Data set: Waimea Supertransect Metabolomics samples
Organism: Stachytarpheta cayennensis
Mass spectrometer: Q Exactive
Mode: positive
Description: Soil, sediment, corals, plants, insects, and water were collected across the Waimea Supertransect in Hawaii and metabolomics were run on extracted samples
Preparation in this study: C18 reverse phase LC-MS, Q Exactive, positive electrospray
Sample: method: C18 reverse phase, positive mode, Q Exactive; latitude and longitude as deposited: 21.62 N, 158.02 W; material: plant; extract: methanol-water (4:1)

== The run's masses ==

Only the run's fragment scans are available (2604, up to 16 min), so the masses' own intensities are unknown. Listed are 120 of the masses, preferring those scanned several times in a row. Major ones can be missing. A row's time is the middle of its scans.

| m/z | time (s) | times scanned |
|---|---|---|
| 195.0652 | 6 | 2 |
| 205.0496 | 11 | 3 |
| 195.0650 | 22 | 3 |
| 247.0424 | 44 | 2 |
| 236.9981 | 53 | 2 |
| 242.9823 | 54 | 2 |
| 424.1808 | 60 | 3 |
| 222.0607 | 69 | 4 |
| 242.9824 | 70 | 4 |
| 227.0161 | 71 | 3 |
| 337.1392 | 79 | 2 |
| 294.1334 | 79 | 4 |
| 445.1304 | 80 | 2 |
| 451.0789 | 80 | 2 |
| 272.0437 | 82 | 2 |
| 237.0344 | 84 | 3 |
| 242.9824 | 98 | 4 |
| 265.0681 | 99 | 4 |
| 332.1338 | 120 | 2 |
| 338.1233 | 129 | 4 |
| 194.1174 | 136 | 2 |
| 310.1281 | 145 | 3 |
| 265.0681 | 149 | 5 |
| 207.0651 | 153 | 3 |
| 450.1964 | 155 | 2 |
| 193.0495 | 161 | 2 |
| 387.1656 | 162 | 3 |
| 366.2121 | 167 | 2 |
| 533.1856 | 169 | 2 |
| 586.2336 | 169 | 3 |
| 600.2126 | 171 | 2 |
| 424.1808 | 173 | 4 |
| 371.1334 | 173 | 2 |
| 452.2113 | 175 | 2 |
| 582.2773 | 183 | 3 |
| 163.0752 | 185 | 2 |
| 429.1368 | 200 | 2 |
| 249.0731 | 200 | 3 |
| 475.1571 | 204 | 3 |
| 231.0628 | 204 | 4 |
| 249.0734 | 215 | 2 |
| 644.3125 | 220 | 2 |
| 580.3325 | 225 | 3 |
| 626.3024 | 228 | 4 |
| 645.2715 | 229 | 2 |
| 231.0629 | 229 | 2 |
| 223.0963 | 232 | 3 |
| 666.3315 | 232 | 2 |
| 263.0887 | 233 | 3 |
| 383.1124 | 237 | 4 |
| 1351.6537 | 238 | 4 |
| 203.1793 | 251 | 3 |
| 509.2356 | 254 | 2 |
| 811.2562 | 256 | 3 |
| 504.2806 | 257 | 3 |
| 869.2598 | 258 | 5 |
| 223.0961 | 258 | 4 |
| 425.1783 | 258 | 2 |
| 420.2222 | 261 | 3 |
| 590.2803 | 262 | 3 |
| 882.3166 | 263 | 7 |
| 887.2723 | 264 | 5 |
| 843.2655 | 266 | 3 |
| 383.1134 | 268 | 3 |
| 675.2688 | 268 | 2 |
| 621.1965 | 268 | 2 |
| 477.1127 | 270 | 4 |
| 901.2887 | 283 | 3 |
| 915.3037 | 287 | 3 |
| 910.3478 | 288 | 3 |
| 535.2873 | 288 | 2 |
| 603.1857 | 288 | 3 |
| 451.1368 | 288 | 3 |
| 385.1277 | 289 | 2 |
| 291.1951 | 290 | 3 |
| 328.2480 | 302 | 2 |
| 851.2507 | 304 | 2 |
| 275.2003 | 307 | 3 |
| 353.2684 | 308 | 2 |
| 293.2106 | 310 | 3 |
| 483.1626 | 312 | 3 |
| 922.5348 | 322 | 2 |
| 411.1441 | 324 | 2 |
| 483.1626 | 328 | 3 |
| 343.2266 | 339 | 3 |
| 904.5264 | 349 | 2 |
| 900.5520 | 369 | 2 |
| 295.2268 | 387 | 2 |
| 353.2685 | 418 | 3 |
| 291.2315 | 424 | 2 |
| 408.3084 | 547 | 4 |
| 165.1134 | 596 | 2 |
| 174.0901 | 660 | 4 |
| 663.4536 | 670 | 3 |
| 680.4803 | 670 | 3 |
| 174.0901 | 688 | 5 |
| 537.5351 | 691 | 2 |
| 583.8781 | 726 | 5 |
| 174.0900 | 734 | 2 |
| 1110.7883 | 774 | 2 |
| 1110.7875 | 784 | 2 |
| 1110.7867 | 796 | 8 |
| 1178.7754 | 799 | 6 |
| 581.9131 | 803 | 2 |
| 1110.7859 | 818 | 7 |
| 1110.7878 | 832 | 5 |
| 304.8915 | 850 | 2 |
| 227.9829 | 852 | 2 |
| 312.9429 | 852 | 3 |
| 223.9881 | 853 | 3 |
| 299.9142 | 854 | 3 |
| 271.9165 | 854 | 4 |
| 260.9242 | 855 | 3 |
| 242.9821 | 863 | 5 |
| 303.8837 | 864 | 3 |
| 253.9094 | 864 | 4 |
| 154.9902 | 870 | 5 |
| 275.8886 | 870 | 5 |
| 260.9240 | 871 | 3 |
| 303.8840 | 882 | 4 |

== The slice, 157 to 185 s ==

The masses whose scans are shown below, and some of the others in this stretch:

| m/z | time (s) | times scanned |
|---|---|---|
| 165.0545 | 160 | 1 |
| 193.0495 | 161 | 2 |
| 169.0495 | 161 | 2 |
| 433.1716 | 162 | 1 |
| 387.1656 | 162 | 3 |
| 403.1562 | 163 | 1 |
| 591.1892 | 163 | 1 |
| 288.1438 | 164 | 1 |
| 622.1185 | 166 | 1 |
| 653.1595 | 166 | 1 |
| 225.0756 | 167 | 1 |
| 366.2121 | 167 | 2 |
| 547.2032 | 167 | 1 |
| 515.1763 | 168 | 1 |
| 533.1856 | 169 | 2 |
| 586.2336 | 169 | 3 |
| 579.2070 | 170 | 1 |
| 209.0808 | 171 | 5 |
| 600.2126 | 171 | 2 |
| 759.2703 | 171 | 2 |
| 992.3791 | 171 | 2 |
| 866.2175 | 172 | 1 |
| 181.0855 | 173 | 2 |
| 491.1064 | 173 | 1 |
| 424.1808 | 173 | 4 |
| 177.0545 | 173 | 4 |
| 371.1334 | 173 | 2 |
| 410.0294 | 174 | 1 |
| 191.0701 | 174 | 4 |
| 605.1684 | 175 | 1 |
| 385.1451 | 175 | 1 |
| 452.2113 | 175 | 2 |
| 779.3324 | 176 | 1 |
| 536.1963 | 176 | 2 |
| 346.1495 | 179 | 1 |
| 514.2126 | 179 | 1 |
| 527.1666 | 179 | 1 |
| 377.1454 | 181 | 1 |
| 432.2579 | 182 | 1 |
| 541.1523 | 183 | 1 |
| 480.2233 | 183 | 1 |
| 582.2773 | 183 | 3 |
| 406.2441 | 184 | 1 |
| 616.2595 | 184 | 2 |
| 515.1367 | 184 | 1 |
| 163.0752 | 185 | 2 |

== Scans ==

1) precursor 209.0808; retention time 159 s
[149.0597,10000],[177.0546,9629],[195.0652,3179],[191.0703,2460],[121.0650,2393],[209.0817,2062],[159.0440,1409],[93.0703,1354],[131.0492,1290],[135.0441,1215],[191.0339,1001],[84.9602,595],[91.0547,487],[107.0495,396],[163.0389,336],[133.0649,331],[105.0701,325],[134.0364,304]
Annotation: Ion formula C11H13O4+; adduct and structure open.
Peak assignments:
209.0817: precursor
195.0652: C10H11O4+
191.0703: C11H11O3+
177.0546: C10H9O3+
159.0440: C10H7O2+
149.0597: C9H9O2+
135.0441: C8H7O2+
131.0492: C9H7O+
121.0650: C8H9O+
93.0703: C7H9+
91.0547: C7H7+

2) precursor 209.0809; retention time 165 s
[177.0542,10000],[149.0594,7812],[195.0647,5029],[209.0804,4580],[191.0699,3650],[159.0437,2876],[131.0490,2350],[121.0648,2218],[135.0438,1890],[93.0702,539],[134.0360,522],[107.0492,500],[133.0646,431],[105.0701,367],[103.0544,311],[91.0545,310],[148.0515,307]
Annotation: Ion formula C11H13O4+; adduct and structure open.
Peak assignments:
209.0804: precursor
195.0647: C10H11O4+
191.0699: C11H11O3+
177.0542: C10H9O3+
159.0437: C10H7O2+
149.0594: C9H9O2+
135.0438: C8H7O2+
133.0646: C9H9O+
131.0490: C9H7O+
121.0648: C8H9O+
107.0492: C7H7O+
93.0702: C7H9+

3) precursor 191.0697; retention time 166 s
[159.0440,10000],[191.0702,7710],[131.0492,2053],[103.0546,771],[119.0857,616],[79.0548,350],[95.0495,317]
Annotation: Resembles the [M+H-H2O]+ spectrum of Sinapyl alcohol (COc1cc(C=CCO)cc(OC)c1O, m/z 193.0859); the precursor differs by -H2. Ion formula C11H11O3+. Treat the relationship as a lead only.
Peak assignments:
191.0702: precursor
159.0440: C10H7O2+
131.0492: C9H7O+
119.0857: C9H11+
103.0546: C8H7+
95.0495: C6H7O+
79.0548: C6H7+

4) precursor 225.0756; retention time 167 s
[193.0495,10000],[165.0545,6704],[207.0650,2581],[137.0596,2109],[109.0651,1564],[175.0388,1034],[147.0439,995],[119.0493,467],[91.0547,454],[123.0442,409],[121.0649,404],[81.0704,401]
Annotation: Ion formula C11H13O5+; adduct and structure open.
Peak assignments:
207.0650: C11H11O4+
193.0495: C10H9O4+
175.0388: C10H7O3+
165.0545: C9H9O3+
147.0439: C9H7O2+
137.0596: C8H9O2+
123.0442: C7H7O2+
121.0649: C8H9O+
119.0493: C8H7O+
109.0651: C7H9O+
91.0547: C7H7+
81.0704: C6H9+

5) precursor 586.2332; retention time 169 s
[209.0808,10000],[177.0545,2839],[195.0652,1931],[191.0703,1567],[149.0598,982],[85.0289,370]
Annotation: Likely formula C23H36O16 ([M+NH4]+, ion C23H40NO16+). Likely class: Prenol lipids.
Peak assignments:
209.0808: C11H13O4+
195.0652: C10H11O4+
191.0703: C11H11O3+
177.0545: C10H9O3+
149.0598: C9H9O2+
Ranked candidates for C23H36O16 [M+NH4]+:
12% COC(=O)C1=COC(OC2OC(COC3OC(CO)C(O)C(O)C3O)C(O)C(O)C2O)C2C(C)(O)CCC12O
6% COC(=O)C1=COC(OC2OC(COC3OC(CO)C(O)C(O)C3O)C(O)C(O)C2O)C2C(C)C(O)CC12O
82% not listed

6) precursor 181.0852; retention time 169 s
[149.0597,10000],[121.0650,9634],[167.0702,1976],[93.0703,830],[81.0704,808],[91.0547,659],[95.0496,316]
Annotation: Ion formula C10H13O3+; adduct and structure open.
Peak assignments:
167.0702: C9H11O3+
149.0597: C9H9O2+
121.0650: C8H9O+
93.0703: C7H9+
91.0547: C7H7+
81.0704: C6H9+

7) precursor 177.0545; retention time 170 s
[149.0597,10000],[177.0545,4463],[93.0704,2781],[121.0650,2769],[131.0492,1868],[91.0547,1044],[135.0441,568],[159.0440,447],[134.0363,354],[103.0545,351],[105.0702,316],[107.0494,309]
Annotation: Ion formula C10H9O3+; adduct and structure open.
Peak assignments:
177.0545: precursor
159.0440: C10H7O2+
149.0597: C9H9O2+
135.0441: C8H7O2+
131.0492: C9H7O+
121.0650: C8H9O+
93.0704: C7H9+
91.0547: C7H7+

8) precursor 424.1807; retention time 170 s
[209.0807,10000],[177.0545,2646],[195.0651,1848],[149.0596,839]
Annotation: Likely formula C17H26O11 ([M+NH4]+, ion C17H30NO11+).
Peak assignments:
209.0807: C11H13O4+
195.0651: C10H11O4+
177.0545: C10H9O3+
149.0596: C9H9O2+
Ranked candidates for C17H26O11 [M+NH4]+:
29% Ipolamiide, COC(=O)C1=COC(OC2OC(CO)C(O)C(O)C2O)C2C(C)(O)CCC12O
6% 5,9-epi-penstemoside, COC(=O)C1=COC(OC2OC(CO)C(O)C(O)C2O)C2C(C)CC(O)C12O
6% Shanzhiside methyl ester, COC(=O)C1=COC(OC2OC(CO)C(O)C(O)C2O)C2C1C(O)CC2(C)O
59% not listed

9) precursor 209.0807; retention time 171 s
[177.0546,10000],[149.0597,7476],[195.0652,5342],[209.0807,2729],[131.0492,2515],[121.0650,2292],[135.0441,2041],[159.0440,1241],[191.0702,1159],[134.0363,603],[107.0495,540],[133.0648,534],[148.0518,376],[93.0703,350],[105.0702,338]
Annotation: Ion formula C11H13O4+; adduct and structure open. Possibly formed in the source.
Peak assignments:
209.0807: precursor
195.0652: C10H11O4+
191.0702: C11H11O3+
177.0546: C10H9O3+
159.0440: C10H7O2+
149.0597: C9H9O2+
135.0441: C8H7O2+
133.0648: C9H9O+
131.0492: C9H7O+
121.0650: C8H9O+
107.0495: C7H7O+

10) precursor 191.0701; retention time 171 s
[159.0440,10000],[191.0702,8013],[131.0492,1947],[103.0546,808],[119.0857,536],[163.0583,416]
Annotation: Ion formula C11H11O3+; adduct and structure open.
Peak assignments:
191.0702: precursor
159.0440: C10H7O2+
131.0492: C9H7O+
119.0857: C9H11+
103.0546: C8H7+

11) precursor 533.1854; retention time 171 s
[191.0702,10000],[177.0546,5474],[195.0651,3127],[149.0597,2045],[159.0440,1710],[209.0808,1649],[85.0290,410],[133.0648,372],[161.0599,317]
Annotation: Comes out with scan 5, and the two masses fit one molecule, C23H36O16, as [M+NH4]+ there and [M+H-2H2O]+ here. That would make the ion C23H33O14+.
Peak assignments:
209.0808: C11H13O4+
195.0651: C10H11O4+
191.0702: C11H11O3+
177.0546: C10H9O3+
159.0440: C10H7O2+
149.0597: C9H9O2+
85.0290: C4H5O2+
Ranked candidates:
5% COC(=O)C1=COC(OC2OC(COC3OC(CO)C(O)C(O)C3O)C(O)C(O)C2O)C2C1C=CC2(C)O as [M+H-H2O]+ (in silico)
4% COC(=O)C1=COC(OC2OC(CO)C(O)C(O)C2O)C2C1C=CC2(C)OC1OC(CO)C(O)C(O)C1O as [M+H-H2O]+ (in silico)
3% COC(=O)C1=COC(OC2OC(COC(C)=O)C(O)C(O)C2O)C2C1C(OC(C)=O)CC2(C)OC(C)=O as [M+H]+
88% not listed

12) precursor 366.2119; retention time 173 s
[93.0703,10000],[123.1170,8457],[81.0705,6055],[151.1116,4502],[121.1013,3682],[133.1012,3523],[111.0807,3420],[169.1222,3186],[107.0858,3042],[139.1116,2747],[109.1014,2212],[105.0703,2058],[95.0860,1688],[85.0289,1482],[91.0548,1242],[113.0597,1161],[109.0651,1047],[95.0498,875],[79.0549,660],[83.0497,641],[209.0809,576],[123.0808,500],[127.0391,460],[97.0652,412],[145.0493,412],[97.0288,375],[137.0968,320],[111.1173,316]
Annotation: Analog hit: [(2S,3R,4S,5S,6R)-3,4,5-trihydroxy-6-(hydroxymethyl)oxan-2-yl] (2E,6E)-8-hydroxy-2,6-dimethylocta-2,6-dienoate | CC(=CCO)CCC=C(C)C(=O)OC1OC(CO)C(O)C(O)C1O | [M+NH4]+ | delta +2.0157 | +H2. Ion C16H32NO8+, neutral C16H28O8. The link is tentative.
Peak assignments:
169.1222: C10H17O2+
151.1116: C10H15O+
145.0493: C6H9O4+
139.1116: C9H15O+
133.1012: C10H13+
127.0391: C6H7O3+
123.1170: C9H15+
123.0808: C8H11O+
121.1013: C9H13+
111.0807: C7H11O+
109.1014: C8H13+
107.0858: C8H11+
105.0703: C8H9+
97.0652: C6H9O+
97.0288: C5H5O2+
95.0860: C7H11+
95.0498: C6H7O+
93.0703: C7H9+
91.0548: C7H7+
85.0289: C4H5O2+
83.0497: C5H7O+
81.0705: C6H9+
79.0549: C6H7+

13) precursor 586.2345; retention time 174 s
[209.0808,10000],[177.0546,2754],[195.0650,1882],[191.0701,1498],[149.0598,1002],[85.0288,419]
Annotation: Likely formula C23H36O16 ([M+NH4]+, ion C23H40NO16+).
Peak assignments:
209.0808: C11H13O4+
195.0650: C10H11O4+
191.0701: C11H11O3+
177.0546: C10H9O3+
149.0598: C9H9O2+
85.0288: C4H5O2+
Ranked candidates for C23H36O16 [M+NH4]+:
12% COC(=O)C1=COC(OC2OC(COC3OC(CO)C(O)C(O)C3O)C(O)C(O)C2O)C2C(C)(O)CCC12O
6% COC(=O)C1=COC(OC2OC(COC3OC(CO)C(O)C(O)C3O)C(O)C(O)C2O)C2C(C)C(O)CC12O
82% not listed

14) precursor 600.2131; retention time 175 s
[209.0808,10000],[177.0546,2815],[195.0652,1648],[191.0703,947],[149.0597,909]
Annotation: Ion formula C23H38NO17+; adduct and structure open. Likely class: Prenol lipids.
Peak assignments:
209.0808: C11H13O4+
195.0652: C10H11O4+
191.0703: C11H11O3+
177.0546: C10H9O3+
149.0597: C9H9O2+

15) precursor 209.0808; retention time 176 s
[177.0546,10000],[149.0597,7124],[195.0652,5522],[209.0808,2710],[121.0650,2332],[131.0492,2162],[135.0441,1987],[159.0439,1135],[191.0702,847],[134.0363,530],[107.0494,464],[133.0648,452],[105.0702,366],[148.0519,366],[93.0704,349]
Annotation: Ion formula C11H13O4+; adduct and structure open. Possibly formed in the source.
Peak assignments:
209.0808: precursor
195.0652: C10H11O4+
191.0702: C11H11O3+
177.0546: C10H9O3+
159.0439: C10H7O2+
149.0597: C9H9O2+
135.0441: C8H7O2+
133.0648: C9H9O+
131.0492: C9H7O+
121.0650: C8H9O+
107.0494: C7H7O+

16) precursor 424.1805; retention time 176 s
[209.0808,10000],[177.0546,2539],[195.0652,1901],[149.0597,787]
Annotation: Likely formula C17H26O11 ([M+NH4]+, ion C17H30NO11+).
Peak assignments:
209.0808: C11H13O4+
195.0652: C10H11O4+
177.0546: C10H9O3+
149.0597: C9H9O2+
Ranked candidates for C17H26O11 [M+NH4]+:
29% Ipolamiide, COC(=O)C1=COC(OC2OC(CO)C(O)C(O)C2O)C2C(C)(O)CCC12O
6% 5,9-epi-penstemoside, COC(=O)C1=COC(OC2OC(CO)C(O)C(O)C2O)C2C(C)CC(O)C12O
6% Shanzhiside methyl ester, COC(=O)C1=COC(OC2OC(CO)C(O)C(O)C2O)C2C1C(O)CC2(C)O
59% not listed

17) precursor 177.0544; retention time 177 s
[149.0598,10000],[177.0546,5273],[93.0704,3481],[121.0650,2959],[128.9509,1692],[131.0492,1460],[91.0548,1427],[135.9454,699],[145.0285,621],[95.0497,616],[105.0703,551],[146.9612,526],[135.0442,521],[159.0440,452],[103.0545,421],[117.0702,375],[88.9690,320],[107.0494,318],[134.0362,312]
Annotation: Ion formula C10H9O3+; adduct and structure open.
Peak assignments:
177.0546: precursor
159.0440: C10H7O2+
149.0598: C9H9O2+
145.0285: C9H5O2+
135.0442: C8H7O2+
131.0492: C9H7O+
121.0650: C8H9O+
105.0703: C8H9+
103.0545: C8H7+
95.0497: C6H7O+
93.0704: C7H9+
91.0548: C7H7+

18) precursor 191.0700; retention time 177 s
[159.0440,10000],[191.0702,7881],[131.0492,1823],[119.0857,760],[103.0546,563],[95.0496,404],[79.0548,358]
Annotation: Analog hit: Sinapyl alcohol | COc1cc(C=CCO)cc(OC)c1O | [M+H-H2O]+ | delta -2.0157 | -H2. That gives C11H11O3+. The scaffold is a hypothesis.
Peak assignments:
191.0702: precursor
159.0440: C10H7O2+
131.0492: C9H7O+
119.0857: C9H11+
103.0546: C8H7+
95.0496: C6H7O+
79.0548: C6H7+

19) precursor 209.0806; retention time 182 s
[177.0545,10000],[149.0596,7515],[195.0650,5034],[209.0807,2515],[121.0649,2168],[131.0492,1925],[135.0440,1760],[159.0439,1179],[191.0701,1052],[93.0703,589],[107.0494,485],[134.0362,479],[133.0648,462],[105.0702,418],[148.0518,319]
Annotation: Ion formula C11H13O4+; adduct and structure open. Possibly formed in the source.
Peak assignments:
209.0807: precursor
195.0650: C10H11O4+
191.0701: C11H11O3+
177.0545: C10H9O3+
159.0439: C10H7O2+
149.0596: C9H9O2+
135.0440: C8H7O2+
133.0648: C9H9O+
131.0492: C9H7O+
121.0649: C8H9O+
107.0494: C7H7O+
105.0702: C8H9+
93.0703: C7H9+

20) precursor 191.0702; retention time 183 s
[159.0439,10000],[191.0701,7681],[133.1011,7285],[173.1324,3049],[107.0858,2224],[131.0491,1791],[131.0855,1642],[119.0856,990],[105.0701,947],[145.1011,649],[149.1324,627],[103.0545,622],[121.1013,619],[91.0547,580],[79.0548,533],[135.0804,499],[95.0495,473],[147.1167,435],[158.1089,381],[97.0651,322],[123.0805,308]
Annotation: Ion formula C11H11O3+; adduct and structure open. Possibly formed in the source.
Peak assignments:
191.0701: precursor
159.0439: C10H7O2+
135.0804: C9H11O+
131.0491: C9H7O+
119.0856: C9H11+
107.0858: C8H11+
105.0701: C8H9+
103.0545: C8H7+
95.0495: C6H7O+
91.0547: C7H7+
79.0548: C6H7+

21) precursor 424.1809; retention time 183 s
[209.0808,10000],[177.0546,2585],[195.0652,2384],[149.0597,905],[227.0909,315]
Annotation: Likely formula C17H26O11 ([M+NH4]+, ion C17H30NO11+).
Peak assignments:
209.0808: C11H13O4+
195.0652: C10H11O4+
177.0546: C10H9O3+
149.0597: C9H9O2+
Ranked candidates for C17H26O11 [M+NH4]+:
29% Ipolamiide, COC(=O)C1=COC(OC2OC(CO)C(O)C(O)C2O)C2C(C)(O)CCC12O
6% 5,9-epi-penstemoside, COC(=O)C1=COC(OC2OC(CO)C(O)C(O)C2O)C2C(C)CC(O)C12O
6% Shanzhiside methyl ester, COC(=O)C1=COC(OC2OC(CO)C(O)C(O)C2O)C2C1C(O)CC2(C)O
59% not listed

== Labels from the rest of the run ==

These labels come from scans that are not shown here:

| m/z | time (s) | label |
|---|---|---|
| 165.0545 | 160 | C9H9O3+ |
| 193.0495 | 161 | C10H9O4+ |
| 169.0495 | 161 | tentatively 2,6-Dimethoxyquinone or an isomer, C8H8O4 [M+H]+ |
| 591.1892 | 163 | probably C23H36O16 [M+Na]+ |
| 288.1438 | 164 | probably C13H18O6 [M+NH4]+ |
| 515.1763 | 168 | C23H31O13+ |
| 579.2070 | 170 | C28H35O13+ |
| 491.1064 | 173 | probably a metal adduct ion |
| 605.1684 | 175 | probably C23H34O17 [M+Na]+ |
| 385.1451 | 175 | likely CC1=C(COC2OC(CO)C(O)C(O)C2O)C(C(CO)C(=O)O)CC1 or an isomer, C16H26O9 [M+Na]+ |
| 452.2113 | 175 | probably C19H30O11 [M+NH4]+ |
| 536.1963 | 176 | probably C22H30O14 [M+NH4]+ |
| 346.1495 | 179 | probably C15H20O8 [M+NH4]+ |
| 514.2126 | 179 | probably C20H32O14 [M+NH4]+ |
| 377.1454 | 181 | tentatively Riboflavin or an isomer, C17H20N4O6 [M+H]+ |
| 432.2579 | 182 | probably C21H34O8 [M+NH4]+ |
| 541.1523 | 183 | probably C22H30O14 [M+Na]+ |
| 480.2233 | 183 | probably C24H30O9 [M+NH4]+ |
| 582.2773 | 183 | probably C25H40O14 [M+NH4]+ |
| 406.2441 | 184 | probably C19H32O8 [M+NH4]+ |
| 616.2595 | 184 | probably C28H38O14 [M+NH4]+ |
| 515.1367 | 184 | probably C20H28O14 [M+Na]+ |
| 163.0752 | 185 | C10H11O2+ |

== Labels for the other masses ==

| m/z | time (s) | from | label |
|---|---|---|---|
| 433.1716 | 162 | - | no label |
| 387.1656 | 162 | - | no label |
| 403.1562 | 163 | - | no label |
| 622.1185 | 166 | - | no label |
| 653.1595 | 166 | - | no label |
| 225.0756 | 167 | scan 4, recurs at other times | C11H13O5+ (perhaps background, or a peak's tail) |
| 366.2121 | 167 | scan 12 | probably C16H28O8 [M+NH4]+ |
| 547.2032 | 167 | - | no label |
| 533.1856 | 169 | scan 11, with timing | probably [M+H-2H2O]+ of the molecule that gives 586.2336 (C23H36O16) |
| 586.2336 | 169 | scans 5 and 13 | probably C23H36O16 [M+NH4]+ |
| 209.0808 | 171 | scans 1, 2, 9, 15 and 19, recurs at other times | C11H13O4+ (perhaps background, or a peak's tail) |
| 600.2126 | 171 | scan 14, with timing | probably [M+NH4]+ of the molecule that gives 605.1684 (C23H34O17) |
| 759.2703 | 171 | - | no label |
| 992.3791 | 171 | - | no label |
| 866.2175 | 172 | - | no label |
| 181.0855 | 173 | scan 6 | C10H13O3+ |
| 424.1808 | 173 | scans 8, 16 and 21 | probably C17H26O11 [M+NH4]+ |
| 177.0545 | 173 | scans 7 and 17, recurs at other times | C10H9O3+ (perhaps background, or a peak's tail) |
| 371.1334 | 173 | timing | probably [M+H-2H2O]+ of the molecule that gives 424.1808 (C17H26O11) |
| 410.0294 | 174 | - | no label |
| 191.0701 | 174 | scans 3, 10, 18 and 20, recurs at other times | C11H11O3+ (perhaps background, or a peak's tail) |
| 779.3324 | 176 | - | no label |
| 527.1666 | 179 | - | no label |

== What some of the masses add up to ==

- At 169 s, 2 masses probably come from one molecule, C23H36O16: 586.2336 [M+NH4]+ and 533.1856 [M+H-2H2O]+.
- At 173 s, 2 masses probably come from one molecule, C17H26O11: 424.1808 [M+NH4]+ and 371.1334 [M+H-2H2O]+.
- At 175 s, 2 masses probably come from one molecule, C23H34O17: 605.1684 [M+Na]+ and 600.2126 [M+NH4]+.